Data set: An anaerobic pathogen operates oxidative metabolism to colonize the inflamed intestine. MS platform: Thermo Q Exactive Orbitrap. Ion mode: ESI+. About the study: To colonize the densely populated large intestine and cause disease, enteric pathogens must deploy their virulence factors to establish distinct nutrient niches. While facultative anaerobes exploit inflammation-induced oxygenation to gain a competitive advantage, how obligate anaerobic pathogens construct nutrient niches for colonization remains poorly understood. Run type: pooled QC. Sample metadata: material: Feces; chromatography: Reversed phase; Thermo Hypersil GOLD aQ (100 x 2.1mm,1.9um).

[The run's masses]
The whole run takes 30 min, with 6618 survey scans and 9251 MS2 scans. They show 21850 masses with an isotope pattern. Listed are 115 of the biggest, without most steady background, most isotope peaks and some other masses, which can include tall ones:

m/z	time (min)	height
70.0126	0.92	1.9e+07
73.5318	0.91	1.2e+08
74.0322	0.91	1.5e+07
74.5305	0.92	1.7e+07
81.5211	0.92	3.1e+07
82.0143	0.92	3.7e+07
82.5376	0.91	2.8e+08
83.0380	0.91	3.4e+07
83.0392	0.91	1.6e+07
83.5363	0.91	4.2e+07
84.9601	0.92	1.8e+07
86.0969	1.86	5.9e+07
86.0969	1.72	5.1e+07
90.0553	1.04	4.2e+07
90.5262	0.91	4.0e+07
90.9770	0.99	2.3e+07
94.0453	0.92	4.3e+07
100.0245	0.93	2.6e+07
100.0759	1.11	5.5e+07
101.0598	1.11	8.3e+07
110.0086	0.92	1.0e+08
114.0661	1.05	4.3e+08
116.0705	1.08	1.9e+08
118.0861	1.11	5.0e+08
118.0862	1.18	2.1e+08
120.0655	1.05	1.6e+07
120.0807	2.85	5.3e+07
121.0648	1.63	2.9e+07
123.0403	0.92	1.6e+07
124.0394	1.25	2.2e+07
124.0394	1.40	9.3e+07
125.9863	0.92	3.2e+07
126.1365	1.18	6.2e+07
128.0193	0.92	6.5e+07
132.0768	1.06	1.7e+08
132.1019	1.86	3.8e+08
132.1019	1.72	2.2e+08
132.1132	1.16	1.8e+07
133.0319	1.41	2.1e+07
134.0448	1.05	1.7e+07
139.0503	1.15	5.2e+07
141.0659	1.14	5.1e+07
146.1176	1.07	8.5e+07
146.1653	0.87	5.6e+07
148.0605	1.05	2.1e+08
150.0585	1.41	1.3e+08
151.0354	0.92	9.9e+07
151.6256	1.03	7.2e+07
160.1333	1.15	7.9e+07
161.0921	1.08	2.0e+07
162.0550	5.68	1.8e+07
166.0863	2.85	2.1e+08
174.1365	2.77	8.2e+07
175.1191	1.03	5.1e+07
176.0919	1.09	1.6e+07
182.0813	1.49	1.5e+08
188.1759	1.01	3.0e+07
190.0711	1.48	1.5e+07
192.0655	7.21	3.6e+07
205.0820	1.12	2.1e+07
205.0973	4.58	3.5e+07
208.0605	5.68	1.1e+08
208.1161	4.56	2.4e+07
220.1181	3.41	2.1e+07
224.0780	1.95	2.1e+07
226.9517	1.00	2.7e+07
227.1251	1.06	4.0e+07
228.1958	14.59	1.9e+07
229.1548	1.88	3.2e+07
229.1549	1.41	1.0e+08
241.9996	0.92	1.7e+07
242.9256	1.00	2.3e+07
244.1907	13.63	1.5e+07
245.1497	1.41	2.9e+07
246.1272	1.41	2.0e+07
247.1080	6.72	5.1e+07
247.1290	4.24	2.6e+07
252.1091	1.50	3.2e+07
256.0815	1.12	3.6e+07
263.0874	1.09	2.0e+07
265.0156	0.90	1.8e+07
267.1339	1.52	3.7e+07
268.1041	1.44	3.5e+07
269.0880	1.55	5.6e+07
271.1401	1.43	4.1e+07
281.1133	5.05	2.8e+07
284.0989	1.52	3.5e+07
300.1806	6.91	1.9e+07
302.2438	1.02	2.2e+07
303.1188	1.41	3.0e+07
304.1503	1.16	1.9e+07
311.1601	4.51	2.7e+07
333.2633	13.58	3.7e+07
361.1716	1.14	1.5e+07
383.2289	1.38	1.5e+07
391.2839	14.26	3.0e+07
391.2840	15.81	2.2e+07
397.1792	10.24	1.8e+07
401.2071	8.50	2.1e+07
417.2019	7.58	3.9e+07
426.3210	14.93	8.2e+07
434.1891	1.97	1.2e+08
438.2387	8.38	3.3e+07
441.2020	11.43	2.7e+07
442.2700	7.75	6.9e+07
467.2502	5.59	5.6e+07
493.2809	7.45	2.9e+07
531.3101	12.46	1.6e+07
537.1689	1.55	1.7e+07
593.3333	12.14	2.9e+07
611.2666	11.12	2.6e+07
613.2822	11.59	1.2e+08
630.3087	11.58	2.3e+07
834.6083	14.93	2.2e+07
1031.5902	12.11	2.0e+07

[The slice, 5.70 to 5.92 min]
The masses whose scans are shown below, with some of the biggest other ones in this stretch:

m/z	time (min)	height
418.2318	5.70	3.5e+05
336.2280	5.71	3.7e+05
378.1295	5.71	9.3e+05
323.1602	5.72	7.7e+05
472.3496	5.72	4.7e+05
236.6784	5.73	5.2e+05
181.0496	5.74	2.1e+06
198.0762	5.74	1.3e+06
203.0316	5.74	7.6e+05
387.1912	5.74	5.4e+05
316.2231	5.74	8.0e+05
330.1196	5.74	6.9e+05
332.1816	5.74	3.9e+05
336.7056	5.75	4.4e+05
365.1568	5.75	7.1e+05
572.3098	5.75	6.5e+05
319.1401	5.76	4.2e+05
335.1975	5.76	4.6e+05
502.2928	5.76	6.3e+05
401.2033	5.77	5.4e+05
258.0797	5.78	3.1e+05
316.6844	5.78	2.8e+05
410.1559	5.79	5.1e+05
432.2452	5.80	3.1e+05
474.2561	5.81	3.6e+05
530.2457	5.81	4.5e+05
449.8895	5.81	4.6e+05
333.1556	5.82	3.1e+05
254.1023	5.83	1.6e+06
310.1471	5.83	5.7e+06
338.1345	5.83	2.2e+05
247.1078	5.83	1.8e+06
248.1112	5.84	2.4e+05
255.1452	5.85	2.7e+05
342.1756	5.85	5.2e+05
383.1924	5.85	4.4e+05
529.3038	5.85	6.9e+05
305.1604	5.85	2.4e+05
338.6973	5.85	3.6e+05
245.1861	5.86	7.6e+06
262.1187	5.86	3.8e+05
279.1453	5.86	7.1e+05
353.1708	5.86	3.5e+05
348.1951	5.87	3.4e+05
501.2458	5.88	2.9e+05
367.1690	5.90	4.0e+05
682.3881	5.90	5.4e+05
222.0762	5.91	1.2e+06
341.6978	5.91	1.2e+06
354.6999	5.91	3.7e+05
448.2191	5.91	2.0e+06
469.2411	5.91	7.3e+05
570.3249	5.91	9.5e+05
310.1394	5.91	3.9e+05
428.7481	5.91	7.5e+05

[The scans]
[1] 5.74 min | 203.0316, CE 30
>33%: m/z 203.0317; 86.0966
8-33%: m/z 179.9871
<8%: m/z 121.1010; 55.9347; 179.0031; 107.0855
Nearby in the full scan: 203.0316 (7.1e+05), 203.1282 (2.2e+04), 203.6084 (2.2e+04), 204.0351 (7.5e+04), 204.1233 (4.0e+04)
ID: No formula scored well. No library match.

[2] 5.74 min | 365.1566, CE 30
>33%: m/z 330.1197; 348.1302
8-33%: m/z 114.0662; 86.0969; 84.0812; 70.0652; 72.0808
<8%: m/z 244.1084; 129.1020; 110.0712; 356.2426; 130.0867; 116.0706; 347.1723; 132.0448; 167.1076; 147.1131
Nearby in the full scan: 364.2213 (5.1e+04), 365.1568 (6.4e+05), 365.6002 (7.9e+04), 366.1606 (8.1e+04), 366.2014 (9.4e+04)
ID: Best ion formula, uncertain: C15H21N6O5+. This spectrum alone may not be enough to confirm it. Confidence 0.71.
Peaks:
348.1302 C15H18N5O5+ (NH3 lost)
330.1197 C15H16N5O4+ (H2O + NH3 lost)
244.1084 C13H14N3O2+
129.1020 C6H13N2O+
114.0662 C4H8N3O+
110.0712 C5H8N3+
86.0969 C5H12N+
84.0812 C5H10N+
72.0808 C4H10N+
70.0652 C4H8N+

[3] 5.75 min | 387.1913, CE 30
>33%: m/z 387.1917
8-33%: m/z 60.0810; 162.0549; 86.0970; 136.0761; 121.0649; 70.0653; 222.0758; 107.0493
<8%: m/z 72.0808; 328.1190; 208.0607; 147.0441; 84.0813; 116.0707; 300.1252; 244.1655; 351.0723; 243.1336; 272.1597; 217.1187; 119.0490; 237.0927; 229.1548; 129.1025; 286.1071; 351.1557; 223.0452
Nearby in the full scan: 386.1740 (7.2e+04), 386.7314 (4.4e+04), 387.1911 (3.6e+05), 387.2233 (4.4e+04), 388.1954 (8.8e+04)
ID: Ion C21H27N2O5+, likely [M]+ of C21H27N2O5; structure open. Confidence 0.90. Likely class: Carboxylic acids and derivatives.
Peaks:
387.1917 C21H27N2O5+ (precursor)
328.1190 C18H18NO5+ (C3H9N lost)
300.1252 C20H16N2O+•
286.1071 C16H16NO4+
243.1336 C11H19N2O4+
229.1548 C11H21N2O3+
222.0758 C11H12NO4+
217.1187 C9H17N2O4+
208.0607 C10H10NO4+
162.0549 C9H8NO2+
147.0441 C9H7O2+
136.0761 C8H10NO+
129.1025 C6H13N2O+
121.0649 C8H9O+
119.0490 C8H7O+
116.0707 C5H10NO2+
107.0493 C7H7O+
86.0970 C5H12N+
84.0813 C5H10N+
72.0808 C4H10N+
70.0653 C4H8N+
60.0810 C3H10N+
Structure candidates for C21H27N2O5 [M]+, most likely first:
C[N+](C)(C)C(Cc1ccc(O)cc1)C(=O)NC(Cc1ccc(O)cc1)C(=O)O (in silico) (22%)
other (78%)

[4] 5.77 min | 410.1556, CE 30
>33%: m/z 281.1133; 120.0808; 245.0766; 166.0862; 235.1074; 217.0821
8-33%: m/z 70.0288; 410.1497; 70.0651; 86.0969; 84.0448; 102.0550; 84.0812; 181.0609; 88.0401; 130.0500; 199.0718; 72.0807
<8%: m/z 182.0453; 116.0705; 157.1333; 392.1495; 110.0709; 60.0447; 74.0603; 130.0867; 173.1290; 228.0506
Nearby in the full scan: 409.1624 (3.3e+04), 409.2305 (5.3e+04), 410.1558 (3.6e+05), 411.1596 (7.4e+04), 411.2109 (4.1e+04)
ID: [M+H]+ of C18H23N3O8; a weak lead is Asp-Glu-Phe, NC(CC(=O)O)C(=O)NC(CCC(=O)O)C(=O)NC(Cc1ccccc1)C(=O)O or something close to it. Confidence 0.52.
Peaks:
281.1133 C13H17N2O5+
245.0766 C9H13N2O6+
235.1074 C12H15N2O3+
228.0506 C9H10NO6+
217.0821 C8H13N2O5+
199.0718 C8H11N2O4+
182.0453 C8H8NO4+
181.0609 C8H9N2O3+
173.1290 C8H17N2O2+
166.0862 C9H12NO2+
157.1333 C8H17N2O+
130.0867 C6H12NO2+
130.0500 C5H8NO3+
120.0808 C8H10N+
116.0705 C5H10NO2+
110.0709 C5H8N3+
102.0550 C4H8NO2+
88.0401 C3H6NO2+
86.0969 C5H12N+
84.0812 C5H10N+
84.0448 C4H6NO+
74.0603 C3H8NO+
72.0807 C4H10N+
70.0651 C4H8N+
70.0288 C3H4NO+
60.0447 C2H6NO+
Structure candidates for C18H23N3O8 [M+H]+, most likely first:
Asp-Glu-Phe, NC(CC(=O)O)C(=O)NC(CCC(=O)O)C(=O)NC(Cc1ccccc1)C(=O)O (28%)
Glu-Asp-Phe, NC(CCC(=O)O)C(=O)NC(CC(=O)O)C(=O)NC(Cc1ccccc1)C(=O)O (12%)
other (60%)

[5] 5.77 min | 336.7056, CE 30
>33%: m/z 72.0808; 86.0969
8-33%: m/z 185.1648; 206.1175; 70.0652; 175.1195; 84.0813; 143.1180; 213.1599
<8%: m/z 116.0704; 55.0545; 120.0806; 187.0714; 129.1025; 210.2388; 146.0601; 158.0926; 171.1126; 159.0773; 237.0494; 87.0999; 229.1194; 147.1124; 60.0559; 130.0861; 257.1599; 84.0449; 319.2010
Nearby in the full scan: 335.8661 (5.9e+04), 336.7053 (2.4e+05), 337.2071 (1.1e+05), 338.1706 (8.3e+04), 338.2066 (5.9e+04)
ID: Fragments with one fitting formula: 120.0806 C8H10N+, 116.0704 C5H10NO2+, 86.0969 C5H12N+, 84.0813 C5H10N+, 72.0808 C4H10N+, 70.0652 C4H8N+, 55.0545 C4H7+. Possible markers: 86.0969 (leucine or isoleucine immonium), 70.0652 (proline immonium). No formula scored well. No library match.

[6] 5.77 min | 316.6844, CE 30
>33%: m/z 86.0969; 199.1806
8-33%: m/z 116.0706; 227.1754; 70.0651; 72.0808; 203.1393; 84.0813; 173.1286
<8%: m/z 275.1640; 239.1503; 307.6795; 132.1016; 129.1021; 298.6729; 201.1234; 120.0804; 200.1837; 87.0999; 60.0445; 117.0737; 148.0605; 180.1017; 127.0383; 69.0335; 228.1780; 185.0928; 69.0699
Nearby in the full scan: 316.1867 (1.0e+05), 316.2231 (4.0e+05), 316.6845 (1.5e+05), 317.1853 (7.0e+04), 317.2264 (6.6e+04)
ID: Fragments with one fitting formula: 116.0706 C5H10NO2+, 86.0969 C5H12N+, 84.0813 C5H10N+, 72.0808 C4H10N+, 70.0651 C4H8N+. Possible markers: 86.0969 (leucine or isoleucine immonium), 70.0651 (proline immonium). No formula scored well. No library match. The spectrum may be mixed.

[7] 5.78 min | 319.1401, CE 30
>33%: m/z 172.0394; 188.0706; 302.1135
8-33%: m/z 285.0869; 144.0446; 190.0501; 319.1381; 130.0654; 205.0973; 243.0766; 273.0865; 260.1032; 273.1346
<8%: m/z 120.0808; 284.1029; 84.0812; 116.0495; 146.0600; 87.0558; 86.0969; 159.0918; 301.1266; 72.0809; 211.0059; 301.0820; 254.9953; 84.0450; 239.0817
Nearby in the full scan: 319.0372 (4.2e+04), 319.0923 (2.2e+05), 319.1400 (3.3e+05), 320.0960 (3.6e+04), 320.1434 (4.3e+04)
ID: [M+H]+ of C15H18N4O4; a weak lead is Asn-Trp, NC(=O)CC(N)C(=O)NC(Cc1c[nH]c2ccccc12)C(=O)O or something close to it. Confidence 0.60. The spectrum may be mixed.
Peaks:
319.1381 C15H19N4O4+ (precursor)
302.1135 C15H16N3O4+ (NH3 lost)
284.1029 C15H14N3O3+ (H2O + NH3 lost)
273.1346 C14H17N4O2+ (CH2O2 lost)
273.0865 C14H13N2O4+ (CH6N2 lost)
260.1032 C13H14N3O3+ (C2H5NO lost)
243.0766 C13H11N2O3+ (C2H8N2O lost)
239.0817 C14H11N2O2+
205.0973 C11H13N2O2+
190.0501 C10H8NO3+
188.0706 C11H10NO2+
172.0394 C10H6NO2+
159.0918 C10H11N2+
146.0600 C9H8NO+
144.0446 C9H6NO+
130.0654 C9H8N+
120.0808 C8H10N+
116.0495 C8H6N+
87.0558 C3H7N2O+
86.0969 C5H12N+
84.0812 C5H10N+
84.0450 C4H6NO+
72.0809 C4H10N+

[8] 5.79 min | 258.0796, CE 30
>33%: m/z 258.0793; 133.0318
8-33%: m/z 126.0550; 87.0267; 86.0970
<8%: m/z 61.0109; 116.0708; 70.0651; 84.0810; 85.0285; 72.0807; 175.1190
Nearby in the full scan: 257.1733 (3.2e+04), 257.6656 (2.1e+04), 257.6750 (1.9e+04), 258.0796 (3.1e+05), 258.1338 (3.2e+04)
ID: Candidate ion formulas, none certain: C11H16NO4S+, score 0.87. Assuming C11H16NO4S+: assigned ions: 133.0318 C5H9O2S+, 126.0550 C6H8NO2+, 116.0708 C5H10NO2+, 87.0267 C4H7S+, 86.0970 C5H12N+, 84.0810 C5H10N+, 70.0651 C4H8N+, 61.0109 C2H5S+. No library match.

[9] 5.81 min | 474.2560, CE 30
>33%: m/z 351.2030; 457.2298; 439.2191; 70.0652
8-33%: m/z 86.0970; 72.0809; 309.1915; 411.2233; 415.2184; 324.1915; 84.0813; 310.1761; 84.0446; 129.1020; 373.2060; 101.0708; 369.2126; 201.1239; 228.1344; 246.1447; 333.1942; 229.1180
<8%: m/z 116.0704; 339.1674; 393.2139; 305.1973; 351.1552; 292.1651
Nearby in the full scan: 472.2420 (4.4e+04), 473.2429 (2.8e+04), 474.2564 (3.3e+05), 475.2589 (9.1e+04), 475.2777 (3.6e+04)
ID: Best ion formula, uncertain: C20H36N5O8+. Confidence 0.63.
Peaks:
457.2298 C20H33N4O8+ (NH3 lost)
439.2191 C20H31N4O7+ (H2O + NH3 lost)
415.2184 C18H31N4O7+ (C2H5NO lost)
411.2233 C19H31N4O6+ (CH5NO2 lost)
393.2139 C19H29N4O5+
369.2126 C17H29N4O5+
351.2030 C17H27N4O4+
351.1552 C17H23N2O6+
339.1674 C15H23N4O5+
324.1915 C16H26N3O4+
310.1761 C15H24N3O4+
305.1973 C16H25N4O2+
292.1651 C15H22N3O3+
246.1447 C10H20N3O4+
229.1180 C10H17N2O4+
228.1344 C10H18N3O3+
201.1239 C9H17N2O3+
129.1020 C6H13N2O+
116.0704 C5H10NO2+
101.0708 C4H9N2O+
86.0970 C5H12N+
84.0813 C5H10N+
84.0446 C4H6NO+
72.0809 C4H10N+
70.0652 C4H8N+

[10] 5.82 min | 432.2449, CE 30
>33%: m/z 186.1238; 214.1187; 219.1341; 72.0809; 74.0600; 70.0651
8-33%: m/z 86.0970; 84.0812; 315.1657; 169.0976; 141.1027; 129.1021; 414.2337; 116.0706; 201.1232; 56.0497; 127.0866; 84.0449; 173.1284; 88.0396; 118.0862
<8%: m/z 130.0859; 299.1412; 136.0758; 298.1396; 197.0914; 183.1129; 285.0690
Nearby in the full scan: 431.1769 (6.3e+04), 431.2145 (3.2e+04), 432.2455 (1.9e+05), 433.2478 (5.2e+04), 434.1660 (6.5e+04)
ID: Ion C18H34N5O7+, likely [M+H]+ of C18H33N5O7; structure open. Confidence 0.89.
Peaks:
414.2337 C18H32N5O6+ (H2O lost)
315.1657 C13H23N4O5+
298.1396 C13H20N3O5+
219.1341 C9H19N2O4+
214.1187 C9H16N3O3+
201.1232 C9H17N2O3+
197.0914 C9H13N2O3+
186.1238 C8H16N3O2+
183.1129 C9H15N2O2+
173.1284 C8H17N2O2+
169.0976 C8H13N2O2+
141.1027 C7H13N2O+
136.0758 C8H10NO+
130.0859 C6H12NO2+
129.1021 C6H13N2O+
127.0866 C6H11N2O+
118.0862 C5H12NO2+
116.0706 C5H10NO2+
88.0396 C3H6NO2+
86.0970 C5H12N+
84.0812 C5H10N+
84.0449 C4H6NO+
74.0600 C3H8NO+
72.0809 C4H10N+
70.0651 C4H8N+
56.0497 C3H6N+
Structure candidates for C18H33N5O7 [M+H]+, most likely first:
CC(C)CC(NC(=O)C(NC(=O)C(N)CC(N)=O)C(C)C)C(=O)NC(CO)C(=O)O (in silico) (12%)
other (88%)

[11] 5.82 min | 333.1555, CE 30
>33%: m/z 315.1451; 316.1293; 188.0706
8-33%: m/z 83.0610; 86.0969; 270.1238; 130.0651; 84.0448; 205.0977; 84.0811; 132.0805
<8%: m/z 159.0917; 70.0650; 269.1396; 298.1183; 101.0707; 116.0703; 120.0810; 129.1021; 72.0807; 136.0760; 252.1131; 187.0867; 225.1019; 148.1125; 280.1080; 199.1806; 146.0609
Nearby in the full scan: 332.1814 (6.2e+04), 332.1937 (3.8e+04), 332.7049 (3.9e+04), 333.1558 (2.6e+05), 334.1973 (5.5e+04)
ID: [M+H]+ of C16H20N4O4; a weak lead is Glutaminyl-tryptophan, NC(=O)CCC(N)C(=O)NC(Cc1c[nH]c2ccccc12)C(=O)O or something close to it. Confidence 0.64.
Peaks:
316.1293 C16H18N3O4+ (NH3 lost)
315.1451 C16H19N4O3+ (H2O lost)
298.1183 C16H16N3O3+ (H2O + NH3 lost)
270.1238 C15H16N3O2+ (CH5NO2 lost)
269.1396 C15H17N4O+ (CH2O2 + H2O lost)
205.0977 C11H13N2O2+
188.0706 C11H10NO2+
159.0917 C10H11N2+
136.0760 C8H10NO+
132.0805 C9H10N+
130.0651 C9H8N+
129.1021 C6H13N2O+
120.0810 C8H10N+
116.0703 C5H10NO2+
101.0707 C4H9N2O+
86.0969 C5H12N+
84.0811 C5H10N+
84.0448 C4H6NO+
83.0610 C4H7N2+
72.0807 C4H10N+
70.0650 C4H8N+

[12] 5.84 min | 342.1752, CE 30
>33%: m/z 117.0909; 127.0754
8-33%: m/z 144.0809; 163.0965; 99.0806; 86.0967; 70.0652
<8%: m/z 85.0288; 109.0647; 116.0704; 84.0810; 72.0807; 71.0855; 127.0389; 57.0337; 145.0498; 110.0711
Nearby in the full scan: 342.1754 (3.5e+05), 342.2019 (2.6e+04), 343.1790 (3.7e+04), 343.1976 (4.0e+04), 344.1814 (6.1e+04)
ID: Best ion formula, uncertain: C13H28NO9+. Confidence 0.82.
Peaks:
163.0965 C7H15O4+
127.0754 C7H11O2+
117.0909 C6H13O2+
109.0647 C7H9O+
99.0806 C6H11O+
85.0288 C4H5O2+

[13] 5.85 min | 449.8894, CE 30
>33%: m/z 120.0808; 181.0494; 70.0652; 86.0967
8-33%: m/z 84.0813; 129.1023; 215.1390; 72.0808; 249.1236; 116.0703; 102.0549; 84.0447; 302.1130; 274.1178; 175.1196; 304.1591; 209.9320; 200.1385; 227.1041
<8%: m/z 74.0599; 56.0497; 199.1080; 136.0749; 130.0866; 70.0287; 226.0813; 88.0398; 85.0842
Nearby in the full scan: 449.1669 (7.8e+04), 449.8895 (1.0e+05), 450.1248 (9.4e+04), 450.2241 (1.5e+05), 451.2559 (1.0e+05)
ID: Fragments with one fitting formula: 130.0866 C6H12NO2+, 129.1023 C6H13N2O+, 120.0808 C8H10N+, 116.0703 C5H10NO2+, 102.0549 C4H8NO2+, 86.0967 C5H12N+, 84.0813 C5H10N+, 84.0447 C4H6NO+, 74.0599 C3H8NO+, 72.0808 C4H10N+, 70.0652 C4H8N+, 70.0287 C3H4NO+, 56.0497 C3H6N+. Possible markers: 120.0808 (phenylalanine immonium), 86.0967 (leucine or isoleucine immonium), 84.0813 (lysine or pipecolate immonium). No formula scored well. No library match. The spectrum may be mixed.

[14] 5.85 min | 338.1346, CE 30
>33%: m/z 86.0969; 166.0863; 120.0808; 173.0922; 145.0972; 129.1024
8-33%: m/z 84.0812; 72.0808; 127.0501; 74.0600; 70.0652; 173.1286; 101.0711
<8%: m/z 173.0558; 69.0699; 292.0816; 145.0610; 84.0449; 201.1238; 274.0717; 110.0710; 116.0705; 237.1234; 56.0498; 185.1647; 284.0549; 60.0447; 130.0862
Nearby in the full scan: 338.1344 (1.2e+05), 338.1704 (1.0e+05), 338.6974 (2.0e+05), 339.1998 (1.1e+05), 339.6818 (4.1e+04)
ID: [M+H]+ of C15H19N3O6; a weak lead is Gly-Asp-Phe, NCC(=O)NC(CC(=O)O)C(=O)NC(Cc1ccccc1)C(=O)O or something close to it. Confidence 0.51. The spectrum may be mixed.
Peaks:
292.0816 C14H14NO6+ (CH6N2 lost)
274.0717 C14H12NO5+
201.1238 C9H17N2O3+
173.0922 C7H13N2O3+
173.0558 C6H9N2O4+
166.0863 C9H12NO2+
145.0972 C6H13N2O2+
145.0610 C5H9N2O3+
129.1024 C6H13N2O+
127.0501 C5H7N2O2+
120.0808 C8H10N+
116.0705 C5H10NO2+
110.0710 C5H8N3+
101.0711 C4H9N2O+
86.0969 C5H12N+
84.0812 C5H10N+
84.0449 C4H6NO+
74.0600 C3H8NO+
72.0808 C4H10N+
70.0652 C4H8N+
69.0699 C5H9+
Structure candidates for C15H19N3O6 [M+H]+, most likely first:
Gly-Asp-Phe, NCC(=O)NC(CC(=O)O)C(=O)NC(Cc1ccccc1)C(=O)O (41%)
other (59%)

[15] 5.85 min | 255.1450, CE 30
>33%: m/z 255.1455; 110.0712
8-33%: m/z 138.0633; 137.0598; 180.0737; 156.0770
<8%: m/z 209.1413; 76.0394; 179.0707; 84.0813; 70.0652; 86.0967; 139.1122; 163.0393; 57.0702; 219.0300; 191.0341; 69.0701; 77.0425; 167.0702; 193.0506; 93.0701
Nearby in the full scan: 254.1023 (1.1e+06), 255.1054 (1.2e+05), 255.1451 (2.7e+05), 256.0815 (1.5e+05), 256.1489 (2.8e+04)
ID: [M+H]+ of C11H18N4O3; a weak lead is histidyl-dl-valine, CC(C)C(NC(=O)C(N)Cc1cnc[nH]1)C(=O)O or something close to it. Confidence 0.59.
Peaks:
255.1455 C11H19N4O3+ (precursor)
156.0770 C6H10N3O2+ (C5H9NO lost)
137.0598 C8H9O2+
110.0712 C5H8N3+
84.0813 C5H10N+
76.0394 C2H6NO2+

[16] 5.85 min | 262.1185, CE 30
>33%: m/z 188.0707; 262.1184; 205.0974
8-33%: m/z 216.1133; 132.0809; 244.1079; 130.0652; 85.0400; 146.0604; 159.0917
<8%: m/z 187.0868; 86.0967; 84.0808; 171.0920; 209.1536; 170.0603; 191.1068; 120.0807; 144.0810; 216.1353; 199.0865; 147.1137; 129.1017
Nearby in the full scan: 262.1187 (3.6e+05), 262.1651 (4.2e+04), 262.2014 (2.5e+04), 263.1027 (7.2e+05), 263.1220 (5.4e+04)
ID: [M+H]+ of C13H15N3O3; a weak lead is Glycyl-tryptophan, NCC(=O)NC(Cc1c[nH]c2ccccc12)C(=O)O or something close to it. Confidence 0.68.
Peaks:
262.1184 C13H16N3O3+ (precursor)
244.1079 C13H14N3O2+ (H2O lost)
216.1133 C12H14N3O+ (CH2O2 lost)
205.0974 C11H13N2O2+ (C2H3NO lost)
188.0707 C11H10NO2+ (C2H6N2O lost)
187.0868 C11H11N2O+ (C2H5NO2 lost)
171.0920 C11H11N2+ (C2H5NO3 lost)
159.0917 C10H11N2+
146.0604 C9H8NO+
132.0809 C9H10N+
130.0652 C9H8N+
86.0967 C5H12N+
85.0400 C3H5N2O+
84.0808 C5H10N+

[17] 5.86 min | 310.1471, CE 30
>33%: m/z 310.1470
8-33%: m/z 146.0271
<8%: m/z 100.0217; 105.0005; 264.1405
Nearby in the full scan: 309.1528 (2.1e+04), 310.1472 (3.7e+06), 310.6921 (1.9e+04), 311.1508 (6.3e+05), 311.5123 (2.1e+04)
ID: Ion C16H24NO3S+, likely [M+H]+ of C16H23NO3S; structure open. Confidence 0.92. Likely class: Carboxylic acids and derivatives. This scan alone may not settle the call.
Peaks:
310.1470 C16H24NO3S+ (precursor)
146.0271 C5H8NO2S+
105.0005 C3H5O2S+
100.0217 C4H6NS+
Structure candidates for C16H23NO3S [M+H]+, most likely first:
CCC(C)(C)c1ccc(OCC2NC(C(=O)O)CS2)cc1 (15%)
Cc1ccc(C(C)(C)C)c(OCC2NC(C(=O)O)CS2)c1 (4%)
other (81%)

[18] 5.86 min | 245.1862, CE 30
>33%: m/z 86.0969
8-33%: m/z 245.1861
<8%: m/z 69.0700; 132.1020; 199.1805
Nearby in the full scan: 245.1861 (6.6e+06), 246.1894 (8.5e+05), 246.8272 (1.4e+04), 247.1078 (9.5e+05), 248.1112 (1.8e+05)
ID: Ion C12H25N2O3+, likely [M+H]+ of C12H24N2O3; structure open. Confidence 1.00.
Peaks:
245.1861 C12H25N2O3+ (precursor)
86.0969 C5H12N+
Structure candidates for C12H24N2O3 [M+H]+, most likely first:
Isoleucylisoleucine, CCC(C)C(N)C(=O)NC(C(=O)O)C(C)CC (6%)
Leucylleucine, CC(C)CC(N)C(=O)NC(CC(C)C)C(=O)O (5%)
H-Leu-Ile-OH, CCC(C)C(NC(=O)C(N)CC(C)C)C(=O)O (5%)
H-Ile-Leu-OH, CCC(C)C(N)C(=O)NC(CC(C)C)C(=O)O (4%)
other (80%)

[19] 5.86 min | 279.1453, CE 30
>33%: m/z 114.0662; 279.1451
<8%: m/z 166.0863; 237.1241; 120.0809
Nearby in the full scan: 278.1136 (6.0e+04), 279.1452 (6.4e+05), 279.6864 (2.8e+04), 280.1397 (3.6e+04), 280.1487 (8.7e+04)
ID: Likely CN(CC(=O)NC(Cc1ccccc1)C(=O)O)C(=N)N or a close isomer (C13H18N4O3, [M+H]+). Confidence 0.71.
Peaks:
279.1451 C13H19N4O3+ (precursor)
166.0863 C9H12NO2+
114.0662 C4H8N3O+

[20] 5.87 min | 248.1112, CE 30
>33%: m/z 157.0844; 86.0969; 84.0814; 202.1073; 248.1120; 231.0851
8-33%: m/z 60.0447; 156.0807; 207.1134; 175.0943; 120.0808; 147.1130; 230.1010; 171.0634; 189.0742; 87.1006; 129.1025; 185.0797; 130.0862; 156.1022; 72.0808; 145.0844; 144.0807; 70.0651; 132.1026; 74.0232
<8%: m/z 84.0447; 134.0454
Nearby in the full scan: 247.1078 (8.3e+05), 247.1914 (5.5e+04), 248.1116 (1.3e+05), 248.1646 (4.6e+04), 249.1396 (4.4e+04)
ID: Ion formula C13H15N2O3+; adduct and structure open. What was isolated is the M+1 isotope of that ion.

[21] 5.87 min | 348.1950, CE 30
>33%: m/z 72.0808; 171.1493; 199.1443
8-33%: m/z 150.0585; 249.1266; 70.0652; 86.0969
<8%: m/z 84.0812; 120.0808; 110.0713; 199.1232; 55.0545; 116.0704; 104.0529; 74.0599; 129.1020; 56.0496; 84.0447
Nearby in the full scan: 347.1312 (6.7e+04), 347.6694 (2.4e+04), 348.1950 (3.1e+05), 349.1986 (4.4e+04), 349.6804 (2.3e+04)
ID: [M+H]+ of C15H29N3O4S; a weak lead is Val-Val-Met, CSCCC(NC(=O)C(NC(=O)C(N)C(C)C)C(C)C)C(=O)O or something close to it. Confidence 0.55.
Peaks:
249.1266 C10H21N2O3S+ (C5H9NO lost)
199.1443 C10H19N2O2+
171.1493 C9H19N2O+
150.0585 C5H12NO2S+
120.0808 C8H10N+
86.0969 C5H12N+
84.0812 C5H10N+
72.0808 C4H10N+
70.0652 C4H8N+

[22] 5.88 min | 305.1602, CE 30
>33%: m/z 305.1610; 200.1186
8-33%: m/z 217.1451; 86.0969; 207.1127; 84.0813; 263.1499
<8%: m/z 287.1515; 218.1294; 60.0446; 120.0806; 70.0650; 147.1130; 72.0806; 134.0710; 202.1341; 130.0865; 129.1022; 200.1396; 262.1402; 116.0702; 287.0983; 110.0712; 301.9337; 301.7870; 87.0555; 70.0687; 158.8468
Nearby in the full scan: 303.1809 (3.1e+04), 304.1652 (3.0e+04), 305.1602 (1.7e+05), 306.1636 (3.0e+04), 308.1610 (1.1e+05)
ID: Losses from the precursor: C2H2O to 263.1499. Candidate ion formulas, none certain: C15H21N4O3+, score 0.83. If right, neutral C15H20N4O3, [M+H]+. Assuming C15H21N4O3+: peaks explained: 263.1499 C13H19N4O2+, 218.1294 C12H16N3O+, 217.1451 C12H17N4+, 207.1127 C11H15N2O2+, 202.1341 C12H16N3+, 200.1396 C9H18N3O2+, 200.1186 C12H14N3+, 147.1130 C6H15N2O2+, 134.0710 C7H8N3+, 130.0865 C6H12NO2+, 129.1022 C6H13N2O+, 120.0806 C8H10N+, 116.0702 C5H10NO2+, 86.0969 C5H12N+, 84.0813 C5H10N+, 72.0806 C4H10N+, 70.0650 C4H8N+, 60.0446 C2H6NO+. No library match.

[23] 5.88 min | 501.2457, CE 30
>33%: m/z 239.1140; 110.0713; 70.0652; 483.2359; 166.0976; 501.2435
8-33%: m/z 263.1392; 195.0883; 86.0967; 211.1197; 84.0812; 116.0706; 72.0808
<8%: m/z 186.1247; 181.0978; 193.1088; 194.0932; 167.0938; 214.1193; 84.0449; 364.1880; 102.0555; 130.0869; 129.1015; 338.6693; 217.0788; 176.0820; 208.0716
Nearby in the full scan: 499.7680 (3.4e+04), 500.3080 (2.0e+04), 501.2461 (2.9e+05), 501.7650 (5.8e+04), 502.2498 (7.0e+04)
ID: Ion C24H33N6O6+, likely [M+H]+ of C24H32N6O6; structure open. Confidence 0.98.
Peaks:
501.2435 C24H33N6O6+ (precursor)
483.2359 C24H31N6O5+ (H2O lost)
263.1392 C14H19N2O3+
239.1140 C10H15N4O3+
214.1193 C9H16N3O3+
211.1197 C9H15N4O2+
195.0883 C8H11N4O2+
194.0932 C9H12N3O2+
193.1088 C9H13N4O+
186.1247 C8H16N3O2+
181.0978 C9H13N2O2+
167.0938 C7H11N4O+
166.0976 C8H12N3O+
130.0869 C6H12NO2+
116.0706 C5H10NO2+
110.0713 C5H8N3+
102.0555 C4H8NO2+
86.0967 C5H12N+
84.0812 C5H10N+
84.0449 C4H6NO+
72.0808 C4H10N+
70.0652 C4H8N+
Structure candidates for C24H32N6O6 [M+H]+, most likely first:
CC(O)C(NC(=O)C(N)Cc1cnc[nH]1)C(=O)N1CCCC1C(=O)NC(Cc1ccccc1)C(=O)O (in silico) (21%)
other (79%)

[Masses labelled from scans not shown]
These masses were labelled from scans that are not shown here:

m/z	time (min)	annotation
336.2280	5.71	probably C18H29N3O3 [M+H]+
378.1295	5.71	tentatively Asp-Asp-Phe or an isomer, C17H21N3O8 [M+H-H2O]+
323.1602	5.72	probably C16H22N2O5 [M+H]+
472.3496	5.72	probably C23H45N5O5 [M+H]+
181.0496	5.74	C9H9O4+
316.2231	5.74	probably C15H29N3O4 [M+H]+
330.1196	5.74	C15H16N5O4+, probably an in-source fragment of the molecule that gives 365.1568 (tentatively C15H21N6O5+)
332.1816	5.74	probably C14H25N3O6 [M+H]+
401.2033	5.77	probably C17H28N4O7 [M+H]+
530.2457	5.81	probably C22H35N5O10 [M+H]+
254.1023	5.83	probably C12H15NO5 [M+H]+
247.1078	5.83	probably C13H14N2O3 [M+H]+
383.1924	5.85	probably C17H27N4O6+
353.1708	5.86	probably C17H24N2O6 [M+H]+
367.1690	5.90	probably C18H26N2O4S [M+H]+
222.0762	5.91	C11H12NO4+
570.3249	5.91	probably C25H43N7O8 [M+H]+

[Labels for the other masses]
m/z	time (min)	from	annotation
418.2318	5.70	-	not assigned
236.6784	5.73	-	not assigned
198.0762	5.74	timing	probably [M+NH4]+ of the molecule that gives 181.0496 (C9H8O4)
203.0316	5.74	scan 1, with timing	probably [M+Na]+ of the molecule that gives 181.0496 (C9H8O4)
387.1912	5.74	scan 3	probably C21H27N2O5 [M]+
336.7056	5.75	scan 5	not assigned
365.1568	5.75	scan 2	tentatively C15H21N6O5+
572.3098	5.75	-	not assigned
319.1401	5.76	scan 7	tentatively Asn-Trp or an isomer, C15H18N4O4 [M+H]+ (the spectrum may be mixed)
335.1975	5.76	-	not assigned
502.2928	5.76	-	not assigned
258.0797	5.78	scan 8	not assigned
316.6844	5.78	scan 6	not assigned
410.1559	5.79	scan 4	tentatively Asp-Glu-Phe or an isomer, C18H23N3O8 [M+H]+
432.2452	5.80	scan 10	probably C18H33N5O7 [M+H]+
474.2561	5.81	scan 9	tentatively C20H36N5O8+
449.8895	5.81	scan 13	not assigned
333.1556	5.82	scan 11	tentatively Glutaminyl-tryptophan or an isomer, C16H20N4O4 [M+H]+
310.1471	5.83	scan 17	probably C16H23NO3S [M+H]+
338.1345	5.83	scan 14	tentatively Gly-Asp-Phe or an isomer, C15H19N3O6 [M+H]+ (the spectrum may be mixed)
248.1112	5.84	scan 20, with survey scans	probably an isotope peak of 247.1078
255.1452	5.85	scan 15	tentatively histidyl-dl-valine or an isomer, C11H18N4O3 [M+H]+
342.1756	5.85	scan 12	tentatively C13H28NO9+
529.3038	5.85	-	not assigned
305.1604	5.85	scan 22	not assigned
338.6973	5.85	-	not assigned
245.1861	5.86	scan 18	probably C12H24N2O3 [M+H]+
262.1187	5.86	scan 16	tentatively Glycyl-tryptophan or an isomer, C13H15N3O3 [M+H]+
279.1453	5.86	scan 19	likely CN(CC(=O)NC(Cc1ccccc1)C(=O)O)C(=N)N or an isomer, C13H18N4O3 [M+H]+
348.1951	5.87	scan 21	tentatively Val-Val-Met or an isomer, C15H29N3O4S [M+H]+
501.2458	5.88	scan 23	probably C24H32N6O6 [M+H]+
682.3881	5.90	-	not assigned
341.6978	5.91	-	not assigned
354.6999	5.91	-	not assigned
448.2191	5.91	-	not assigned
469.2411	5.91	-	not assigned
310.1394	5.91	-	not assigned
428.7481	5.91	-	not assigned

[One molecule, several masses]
- At 5.74 min, 3 masses probably come from one molecule, C9H8O4: 181.0496 [M+H]+, 203.0316 [M+Na]+ and 198.0762 [M+NH4]+.